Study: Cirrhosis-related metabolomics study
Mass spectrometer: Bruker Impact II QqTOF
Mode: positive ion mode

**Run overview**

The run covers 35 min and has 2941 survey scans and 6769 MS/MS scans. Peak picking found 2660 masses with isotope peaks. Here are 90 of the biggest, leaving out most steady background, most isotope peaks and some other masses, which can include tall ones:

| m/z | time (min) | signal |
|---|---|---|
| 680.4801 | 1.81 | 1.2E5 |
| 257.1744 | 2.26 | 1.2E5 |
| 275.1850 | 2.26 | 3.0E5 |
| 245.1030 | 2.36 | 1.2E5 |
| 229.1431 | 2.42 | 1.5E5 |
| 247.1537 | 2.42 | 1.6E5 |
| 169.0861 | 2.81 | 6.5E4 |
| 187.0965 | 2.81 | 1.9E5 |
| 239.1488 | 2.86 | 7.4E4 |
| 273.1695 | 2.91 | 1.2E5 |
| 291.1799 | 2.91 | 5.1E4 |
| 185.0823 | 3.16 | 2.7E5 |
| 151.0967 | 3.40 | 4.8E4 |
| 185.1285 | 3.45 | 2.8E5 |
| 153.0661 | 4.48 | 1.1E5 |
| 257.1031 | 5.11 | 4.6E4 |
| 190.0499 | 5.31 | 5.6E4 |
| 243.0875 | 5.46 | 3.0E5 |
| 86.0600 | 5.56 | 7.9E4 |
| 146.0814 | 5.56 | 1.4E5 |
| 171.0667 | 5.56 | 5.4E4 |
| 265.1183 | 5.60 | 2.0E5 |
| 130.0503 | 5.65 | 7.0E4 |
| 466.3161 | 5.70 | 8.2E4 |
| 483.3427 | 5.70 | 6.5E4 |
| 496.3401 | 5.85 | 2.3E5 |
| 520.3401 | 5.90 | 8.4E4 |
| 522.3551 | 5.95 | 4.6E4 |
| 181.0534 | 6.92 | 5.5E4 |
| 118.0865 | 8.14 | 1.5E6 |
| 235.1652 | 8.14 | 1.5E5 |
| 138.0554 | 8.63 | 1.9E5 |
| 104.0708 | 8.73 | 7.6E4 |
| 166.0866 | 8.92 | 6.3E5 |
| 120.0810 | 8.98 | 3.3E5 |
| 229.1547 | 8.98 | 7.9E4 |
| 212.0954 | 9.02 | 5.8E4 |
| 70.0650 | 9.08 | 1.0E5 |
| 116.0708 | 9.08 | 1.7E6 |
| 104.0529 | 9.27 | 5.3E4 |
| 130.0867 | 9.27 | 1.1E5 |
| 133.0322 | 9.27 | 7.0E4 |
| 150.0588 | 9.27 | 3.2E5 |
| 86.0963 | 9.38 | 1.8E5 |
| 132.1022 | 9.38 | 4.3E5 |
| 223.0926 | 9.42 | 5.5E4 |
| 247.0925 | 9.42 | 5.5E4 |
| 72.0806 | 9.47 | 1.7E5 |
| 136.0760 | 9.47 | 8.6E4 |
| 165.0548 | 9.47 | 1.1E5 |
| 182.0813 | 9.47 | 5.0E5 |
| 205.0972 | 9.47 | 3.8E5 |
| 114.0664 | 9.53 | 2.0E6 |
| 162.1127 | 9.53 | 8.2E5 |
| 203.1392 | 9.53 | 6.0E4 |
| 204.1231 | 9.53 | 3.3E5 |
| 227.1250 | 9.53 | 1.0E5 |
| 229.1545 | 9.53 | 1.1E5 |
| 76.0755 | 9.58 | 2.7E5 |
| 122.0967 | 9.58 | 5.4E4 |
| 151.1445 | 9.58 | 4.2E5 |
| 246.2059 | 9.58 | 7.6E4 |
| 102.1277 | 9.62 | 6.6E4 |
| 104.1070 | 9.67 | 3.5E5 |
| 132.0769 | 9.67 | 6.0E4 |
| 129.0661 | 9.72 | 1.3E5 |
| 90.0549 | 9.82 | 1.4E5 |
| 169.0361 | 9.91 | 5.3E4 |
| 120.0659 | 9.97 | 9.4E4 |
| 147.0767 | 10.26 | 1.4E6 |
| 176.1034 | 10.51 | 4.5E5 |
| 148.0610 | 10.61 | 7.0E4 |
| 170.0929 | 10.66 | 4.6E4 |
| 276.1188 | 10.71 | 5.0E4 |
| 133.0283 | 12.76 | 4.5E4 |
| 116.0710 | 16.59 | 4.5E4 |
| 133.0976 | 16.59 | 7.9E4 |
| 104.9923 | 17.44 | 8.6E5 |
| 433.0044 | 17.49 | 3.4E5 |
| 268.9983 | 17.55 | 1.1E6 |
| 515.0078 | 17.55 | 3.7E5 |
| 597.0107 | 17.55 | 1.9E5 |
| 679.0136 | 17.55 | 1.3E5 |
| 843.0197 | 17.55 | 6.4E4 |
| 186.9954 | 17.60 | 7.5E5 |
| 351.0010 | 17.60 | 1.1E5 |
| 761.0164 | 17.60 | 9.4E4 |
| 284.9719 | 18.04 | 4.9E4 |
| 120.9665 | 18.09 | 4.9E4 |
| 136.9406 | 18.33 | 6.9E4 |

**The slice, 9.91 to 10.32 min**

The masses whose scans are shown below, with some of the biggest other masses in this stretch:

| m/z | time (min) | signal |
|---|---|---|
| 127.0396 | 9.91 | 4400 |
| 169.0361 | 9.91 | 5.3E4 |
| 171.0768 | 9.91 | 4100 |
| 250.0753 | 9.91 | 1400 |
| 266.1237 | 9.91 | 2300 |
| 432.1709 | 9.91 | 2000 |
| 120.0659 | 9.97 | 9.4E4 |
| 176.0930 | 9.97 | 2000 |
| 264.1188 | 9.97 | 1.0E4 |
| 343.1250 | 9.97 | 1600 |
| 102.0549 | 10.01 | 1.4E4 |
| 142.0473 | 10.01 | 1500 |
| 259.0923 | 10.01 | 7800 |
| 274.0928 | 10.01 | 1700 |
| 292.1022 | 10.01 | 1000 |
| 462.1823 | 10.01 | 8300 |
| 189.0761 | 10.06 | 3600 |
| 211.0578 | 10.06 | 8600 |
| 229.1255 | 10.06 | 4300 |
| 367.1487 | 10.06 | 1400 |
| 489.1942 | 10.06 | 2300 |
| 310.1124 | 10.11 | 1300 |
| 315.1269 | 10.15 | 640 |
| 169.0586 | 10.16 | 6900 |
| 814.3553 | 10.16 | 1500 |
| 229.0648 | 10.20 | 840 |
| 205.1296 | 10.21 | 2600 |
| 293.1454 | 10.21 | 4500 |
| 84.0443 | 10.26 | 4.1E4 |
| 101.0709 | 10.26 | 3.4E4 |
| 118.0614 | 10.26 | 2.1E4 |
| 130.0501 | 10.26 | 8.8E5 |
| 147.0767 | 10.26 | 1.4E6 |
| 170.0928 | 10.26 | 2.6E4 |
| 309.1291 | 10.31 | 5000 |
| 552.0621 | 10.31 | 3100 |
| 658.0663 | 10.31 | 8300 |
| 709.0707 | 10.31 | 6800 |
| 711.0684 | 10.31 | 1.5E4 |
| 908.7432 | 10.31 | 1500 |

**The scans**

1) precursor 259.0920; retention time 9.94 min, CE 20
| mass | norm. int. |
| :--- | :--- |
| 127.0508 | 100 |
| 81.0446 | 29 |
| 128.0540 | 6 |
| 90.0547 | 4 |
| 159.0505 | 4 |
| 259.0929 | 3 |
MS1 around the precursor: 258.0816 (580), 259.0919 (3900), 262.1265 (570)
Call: C10H15N2O6+; most likely C10H14N2O6 as [M+H]+. No structure assigned. Confidence 0.98.
Possible structures for C10H14N2O6 [M+H]+ (probability):
  Imidazoleacetic acid riboside, O=C(O)Cc1cn(C2OC(CO)C(O)C2O)cn1 (35%)
  O=C(O)Cc1cncn1C1OC(CO)C(O)C1O (5%)
  none of these (60%)
Peaks:
  81.0446 C4H5N2+
  127.0508 C5H7N2O2+
  259.0929 C10H15N2O6+ precursor

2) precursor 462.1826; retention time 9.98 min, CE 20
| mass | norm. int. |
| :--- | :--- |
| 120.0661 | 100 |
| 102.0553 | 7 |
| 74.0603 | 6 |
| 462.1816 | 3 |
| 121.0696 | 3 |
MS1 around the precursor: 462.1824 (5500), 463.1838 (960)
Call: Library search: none. Tentative formulas, best first: C20H32NO9S+ 0.08. By mass alone: 102.0553 C4H8NO2+, 74.0603 C3H8NO+.

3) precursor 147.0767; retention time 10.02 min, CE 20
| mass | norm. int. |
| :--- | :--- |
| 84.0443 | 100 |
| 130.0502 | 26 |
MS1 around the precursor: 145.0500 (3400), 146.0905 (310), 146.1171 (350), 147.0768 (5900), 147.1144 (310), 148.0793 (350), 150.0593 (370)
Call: C5H11N2O3+; most likely C5H10N2O3 as [M+H]+. No structure assigned. Confidence 0.86.
Possible structures for C5H10N2O3 [M+H]+ (probability):
  Glutamine, NC(=O)CCC(N)C(=O)O (44%)
  none of these (56%)
Peaks:
  84.0443 C4H6NO+ (CH5NO2 lost)
  130.0502 C5H8NO3+ (NH3 lost)

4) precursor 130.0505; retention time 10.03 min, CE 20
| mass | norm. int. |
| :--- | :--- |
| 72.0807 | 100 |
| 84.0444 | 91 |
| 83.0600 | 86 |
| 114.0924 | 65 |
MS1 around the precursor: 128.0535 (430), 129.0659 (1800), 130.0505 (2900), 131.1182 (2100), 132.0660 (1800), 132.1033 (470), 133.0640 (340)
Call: Elutes with scan 3, and together they fit one molecule, C5H10N2O3, as [M+H]+ there and [M+H-NH3]+ here. That would make the ion C5H8NO3+.

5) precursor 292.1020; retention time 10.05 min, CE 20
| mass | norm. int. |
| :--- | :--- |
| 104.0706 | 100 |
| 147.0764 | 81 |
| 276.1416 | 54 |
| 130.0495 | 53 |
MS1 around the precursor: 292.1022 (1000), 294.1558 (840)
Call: Ion formula C11H18NO8+; adduct and structure open. Another ion of the same compound would help confirm this. Confidence 0.95.
Peaks:
  104.0706 C4H10NO2+
  130.0495 C5H8NO3+

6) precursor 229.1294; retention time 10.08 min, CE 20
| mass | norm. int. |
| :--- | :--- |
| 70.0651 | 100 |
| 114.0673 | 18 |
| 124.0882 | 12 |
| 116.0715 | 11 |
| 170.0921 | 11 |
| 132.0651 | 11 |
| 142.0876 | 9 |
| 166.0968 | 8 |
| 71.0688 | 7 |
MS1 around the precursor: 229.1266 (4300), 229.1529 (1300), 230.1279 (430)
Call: Likely CC1NC(=NCCCC(N)C(=O)O)N=C1O (C9H16N4O3, [M+H]+). Confidence 0.85. Likely class: Carboxylic acids and derivatives.
Possible structures for C9H16N4O3 [M+H]+ (probability):
  CC1NC(=NCCCC(N)C(=O)O)N=C1O (85%)
  none of these (15%)
Peaks:
  70.0651 C4H8N+
  114.0673 C4H8N3O+ from *N=C1N=C(O)C(C)N1
  116.0715 C5H10NO2+ from *CCCC(N)C(=O)O
  124.0882 C6H10N3+
  132.0651 C5H10NO3+ (C4H7N3 lost)
  142.0876 C7H12NO2+ (C2H5N3O lost)
  166.0968 C8H12N3O+ (CH5NO2 lost)
  170.0921 C7H12N3O2+ (C2H5NO lost)

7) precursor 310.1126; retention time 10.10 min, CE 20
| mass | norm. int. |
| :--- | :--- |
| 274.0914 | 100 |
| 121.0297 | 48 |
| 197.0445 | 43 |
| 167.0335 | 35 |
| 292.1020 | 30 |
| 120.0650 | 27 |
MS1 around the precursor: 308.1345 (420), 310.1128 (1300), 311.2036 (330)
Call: C11H20NO9+; most likely C11H19NO9 as [M+H]+. No structure assigned. Confidence 0.93.
Peaks:
  120.0650 C4H10NO3+
  121.0297 C7H5O2+
  167.0335 C8H7O4+
  197.0445 C9H9O5+
  274.0914 C11H16NO7+ (2 H2O lost)
  292.1020 C11H18NO8+ (H2O lost)

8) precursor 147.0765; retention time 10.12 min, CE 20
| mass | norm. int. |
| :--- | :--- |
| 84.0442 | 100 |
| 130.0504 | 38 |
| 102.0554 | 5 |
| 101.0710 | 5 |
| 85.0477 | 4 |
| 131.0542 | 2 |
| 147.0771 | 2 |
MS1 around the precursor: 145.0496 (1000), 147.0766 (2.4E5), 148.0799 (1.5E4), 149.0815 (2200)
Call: [M+H]+, C5H10N2O3, NC(CCC(=N)O)C(=O)O, Glutamine [level 2].
Peaks:
  84.0442 C4H6NO+ (CH5NO2 lost)
  101.0710 C4H9N2O+ (CH2O2 lost)
  102.0554 C4H8NO2+ (CH3NO lost)
  130.0504 C5H8NO3+ (NH3 lost)
  147.0771 C5H11N2O3+ precursor

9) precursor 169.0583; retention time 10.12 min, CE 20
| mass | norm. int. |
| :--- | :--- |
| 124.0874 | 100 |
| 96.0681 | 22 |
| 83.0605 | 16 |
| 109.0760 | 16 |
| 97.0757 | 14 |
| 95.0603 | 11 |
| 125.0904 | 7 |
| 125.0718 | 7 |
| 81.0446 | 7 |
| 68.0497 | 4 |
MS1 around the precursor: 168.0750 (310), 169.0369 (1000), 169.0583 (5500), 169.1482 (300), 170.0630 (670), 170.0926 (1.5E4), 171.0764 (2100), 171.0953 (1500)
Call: Ion formula C5H10N2NaO3+; adduct and structure open. Another ion of the same compound would help confirm this. Some main peaks are unassigned, so the spectrum may be mixed.

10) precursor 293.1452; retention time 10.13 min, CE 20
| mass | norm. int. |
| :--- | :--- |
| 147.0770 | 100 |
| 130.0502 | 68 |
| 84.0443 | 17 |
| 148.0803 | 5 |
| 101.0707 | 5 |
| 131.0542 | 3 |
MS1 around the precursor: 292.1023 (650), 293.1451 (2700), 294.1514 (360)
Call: Appears at about the same time as scan 8, and the two masses fit one molecule, C5H10N2O3, as [M+H]+ there and [2M+H]+ here. The ion is then C10H21N4O6+.
Peaks:
  84.0443 C4H6NO+
  101.0707 C4H9N2O+
  130.0502 C5H8NO3+
  147.0770 C5H11N2O3+

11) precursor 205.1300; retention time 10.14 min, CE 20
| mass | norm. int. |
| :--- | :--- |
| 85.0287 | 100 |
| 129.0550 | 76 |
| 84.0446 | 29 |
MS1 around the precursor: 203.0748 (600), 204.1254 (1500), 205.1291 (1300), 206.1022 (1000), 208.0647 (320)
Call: Tentative composition C7H17N4O3+. Confidence 0.72.
Peaks:
  84.0446 C4H6NO+
  85.0287 C4H5O2+

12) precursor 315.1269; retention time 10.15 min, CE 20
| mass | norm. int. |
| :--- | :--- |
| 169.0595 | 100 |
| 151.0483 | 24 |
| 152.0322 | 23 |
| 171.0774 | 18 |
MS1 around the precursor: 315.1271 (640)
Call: Ion formula C10H20N4NaO6+; adduct and structure open. Confidence 0.96.

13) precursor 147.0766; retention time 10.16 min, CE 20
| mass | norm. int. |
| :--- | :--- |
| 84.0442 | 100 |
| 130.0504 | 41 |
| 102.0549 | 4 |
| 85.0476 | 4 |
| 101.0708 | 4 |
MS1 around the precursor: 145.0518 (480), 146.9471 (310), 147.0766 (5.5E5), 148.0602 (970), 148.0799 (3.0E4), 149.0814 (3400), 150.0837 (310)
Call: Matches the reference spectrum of Glutamine. Formula C5H10N2O3, ion [M+H]+, structure N=C(O)CCC(N)C(=O)O.
Peaks:
  84.0442 C4H6NO+ (CH5NO2 lost)
  101.0708 C4H9N2O+ (CH2O2 lost)
  102.0549 C4H8NO2+ (CH3NO lost)
  130.0504 C5H8NO3+ (NH3 lost)

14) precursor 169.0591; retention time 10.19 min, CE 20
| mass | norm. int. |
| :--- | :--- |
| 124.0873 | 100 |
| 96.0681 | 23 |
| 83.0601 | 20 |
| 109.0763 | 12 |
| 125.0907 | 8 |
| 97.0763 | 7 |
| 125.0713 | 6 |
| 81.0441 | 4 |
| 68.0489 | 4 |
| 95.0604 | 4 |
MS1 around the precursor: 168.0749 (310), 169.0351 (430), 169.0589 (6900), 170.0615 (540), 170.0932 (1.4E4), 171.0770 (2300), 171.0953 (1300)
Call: Ion formula C5H10N2NaO3+; adduct and structure open. Another ion of the same compound would help confirm this. Some main peaks are unassigned, so the spectrum may be mixed.

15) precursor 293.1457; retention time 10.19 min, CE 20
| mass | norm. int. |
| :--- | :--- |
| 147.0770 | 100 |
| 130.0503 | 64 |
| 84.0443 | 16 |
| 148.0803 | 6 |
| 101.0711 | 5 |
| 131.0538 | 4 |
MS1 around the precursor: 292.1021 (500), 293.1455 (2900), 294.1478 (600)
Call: Elutes with scan 8, and together they fit one molecule, C5H10N2O3, as [M+H]+ there and [2M+H]+ here. That would make the ion C10H21N4O6+.
Peaks:
  84.0443 C4H6NO+
  101.0711 C4H9N2O+
  130.0503 C5H8NO3+
  147.0770 C5H11N2O3+

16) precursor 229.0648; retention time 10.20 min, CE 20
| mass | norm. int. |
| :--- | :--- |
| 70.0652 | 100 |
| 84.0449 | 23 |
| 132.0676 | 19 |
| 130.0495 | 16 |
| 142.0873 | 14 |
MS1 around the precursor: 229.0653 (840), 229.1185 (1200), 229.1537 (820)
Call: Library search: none. Tentative formulas, best first: C9H13N2O3S+ 0.78. Top candidate: [M+H]+ of C9H12N2O3S. Under C9H13N2O3S+: assigned ions: 142.0873 C7H12NO2+, 130.0495 C5H8NO3+, 84.0449 C4H6NO+, 70.0652 C4H8N+. The spectrum may be mixed.

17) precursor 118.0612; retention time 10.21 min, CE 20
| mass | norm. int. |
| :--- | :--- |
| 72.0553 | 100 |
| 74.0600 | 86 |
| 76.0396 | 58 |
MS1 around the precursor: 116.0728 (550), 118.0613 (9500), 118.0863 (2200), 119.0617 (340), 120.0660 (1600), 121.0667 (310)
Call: Ion formula C3H8N3O2+; adduct and structure open. Confidence 1.00.
Possible structures for C3H7N3O2 [M+H]+ (probability):
  Glycocyamine, NC(N)=NCC(=O)O (29%)
  2-(hydrazinylmethylideneamino)acetic acid, NN=CNCC(=O)O (5%)
  none of these (66%)
Peaks:
  76.0396 C2H6NO2+ (CH2N2 lost)

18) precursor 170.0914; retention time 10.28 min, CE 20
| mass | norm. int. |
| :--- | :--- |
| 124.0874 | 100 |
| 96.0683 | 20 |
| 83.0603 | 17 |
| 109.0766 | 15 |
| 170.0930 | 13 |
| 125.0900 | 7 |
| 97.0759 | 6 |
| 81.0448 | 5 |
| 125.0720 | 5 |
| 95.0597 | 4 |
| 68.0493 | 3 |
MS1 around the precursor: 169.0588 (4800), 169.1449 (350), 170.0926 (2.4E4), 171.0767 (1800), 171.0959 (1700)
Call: Neutral formula C7H11N3O2 ([M+H]+); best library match 1-Methyl-L-histidine, SMILES Cn1cnc(CC(N)C(=O)O)c1. The isomer alpha-Methylhistidine (CC(N)(Cc1c[nH]cn1)C(=O)O) fits about as well.
Peaks:
  68.0493 C4H6N+
  81.0448 C4H5N2+ (C3H7NO2 lost)
  83.0603 C4H7N2+ (C3H5NO2 lost)
  95.0597 C5H7N2+ (C2H5NO2 lost)
  97.0759 C5H9N2+ (C2H3NO2 lost)
  109.0766 C6H9N2+ (CH3NO2 lost)
  124.0874 C6H10N3+ (CH2O2 lost)
  125.0720 C6H9N2O+ (CH3NO lost)
  170.0930 C7H12N3O2+ precursor

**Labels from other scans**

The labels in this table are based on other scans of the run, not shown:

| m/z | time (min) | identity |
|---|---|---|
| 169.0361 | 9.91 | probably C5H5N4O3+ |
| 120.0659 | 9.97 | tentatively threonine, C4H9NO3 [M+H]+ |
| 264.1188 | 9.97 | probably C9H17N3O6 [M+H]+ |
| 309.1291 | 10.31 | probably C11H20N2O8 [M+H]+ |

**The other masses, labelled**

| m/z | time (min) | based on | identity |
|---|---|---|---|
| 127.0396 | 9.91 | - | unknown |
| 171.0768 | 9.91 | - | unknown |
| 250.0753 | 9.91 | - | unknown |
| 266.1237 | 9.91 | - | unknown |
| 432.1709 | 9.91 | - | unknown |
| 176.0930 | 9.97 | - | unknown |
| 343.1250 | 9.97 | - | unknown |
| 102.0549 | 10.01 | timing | probably [M+H-H2O]+ of the molecule that gives 120.0659 (tentatively threonine) |
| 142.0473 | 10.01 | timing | probably [M+Na]+ of the molecule that gives 120.0659 (tentatively threonine) |
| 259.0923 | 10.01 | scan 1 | probably C10H14N2O6 [M+H]+ |
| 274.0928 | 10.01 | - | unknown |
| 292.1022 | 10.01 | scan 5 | probably C11H18NO8+ |
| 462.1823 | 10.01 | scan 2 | unknown |
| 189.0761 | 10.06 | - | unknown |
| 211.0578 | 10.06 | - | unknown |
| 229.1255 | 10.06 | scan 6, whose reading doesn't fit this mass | unknown |
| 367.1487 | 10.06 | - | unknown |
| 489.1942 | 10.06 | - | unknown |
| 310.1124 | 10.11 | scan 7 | probably C11H19NO9 [M+H]+ |
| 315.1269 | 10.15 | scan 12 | C10H20N4NaO6+ |
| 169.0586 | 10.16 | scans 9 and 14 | probably C5H10N2NaO3+ (the spectrum may be mixed) |
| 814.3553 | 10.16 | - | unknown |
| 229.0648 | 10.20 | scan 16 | unknown |
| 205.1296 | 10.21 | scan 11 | tentatively C7H17N4O3+ |
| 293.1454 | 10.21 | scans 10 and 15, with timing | probably [2M+H]+ of the molecule that gives 147.0767 (putatively Glutamine) |
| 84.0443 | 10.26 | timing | probably an in-source fragment of the molecule that gives 147.0767 (putatively Glutamine) |
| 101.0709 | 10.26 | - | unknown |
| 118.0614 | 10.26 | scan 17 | C3H8N3O2+ |
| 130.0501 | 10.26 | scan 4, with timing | probably [M+H-NH3]+ of the molecule that gives 147.0767 (putatively Glutamine) |
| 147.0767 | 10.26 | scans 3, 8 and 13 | putatively Glutamine, C5H10N2O3 [M+H]+ |
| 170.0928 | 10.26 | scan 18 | putatively 1-Methyl-L-histidine or an isomer, C7H11N3O2 [M+H]+ |
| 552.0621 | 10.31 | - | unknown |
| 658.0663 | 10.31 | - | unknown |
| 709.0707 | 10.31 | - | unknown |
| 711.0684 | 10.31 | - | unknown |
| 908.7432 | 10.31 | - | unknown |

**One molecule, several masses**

- At 9.97 min, 3 masses probably come from one molecule, tentatively threonine (C4H9NO3): 120.0659 [M+H]+, 142.0473 [M+Na]+ and 102.0549 [M+H-H2O]+.
- At 10.26 min, 4 masses probably come from one molecule, putatively Glutamine (C5H10N2O3): 147.0767 [M+H]+, 293.1454 [2M+H]+, 130.0501 [M+H-NH3]+ and 84.0443 fragment.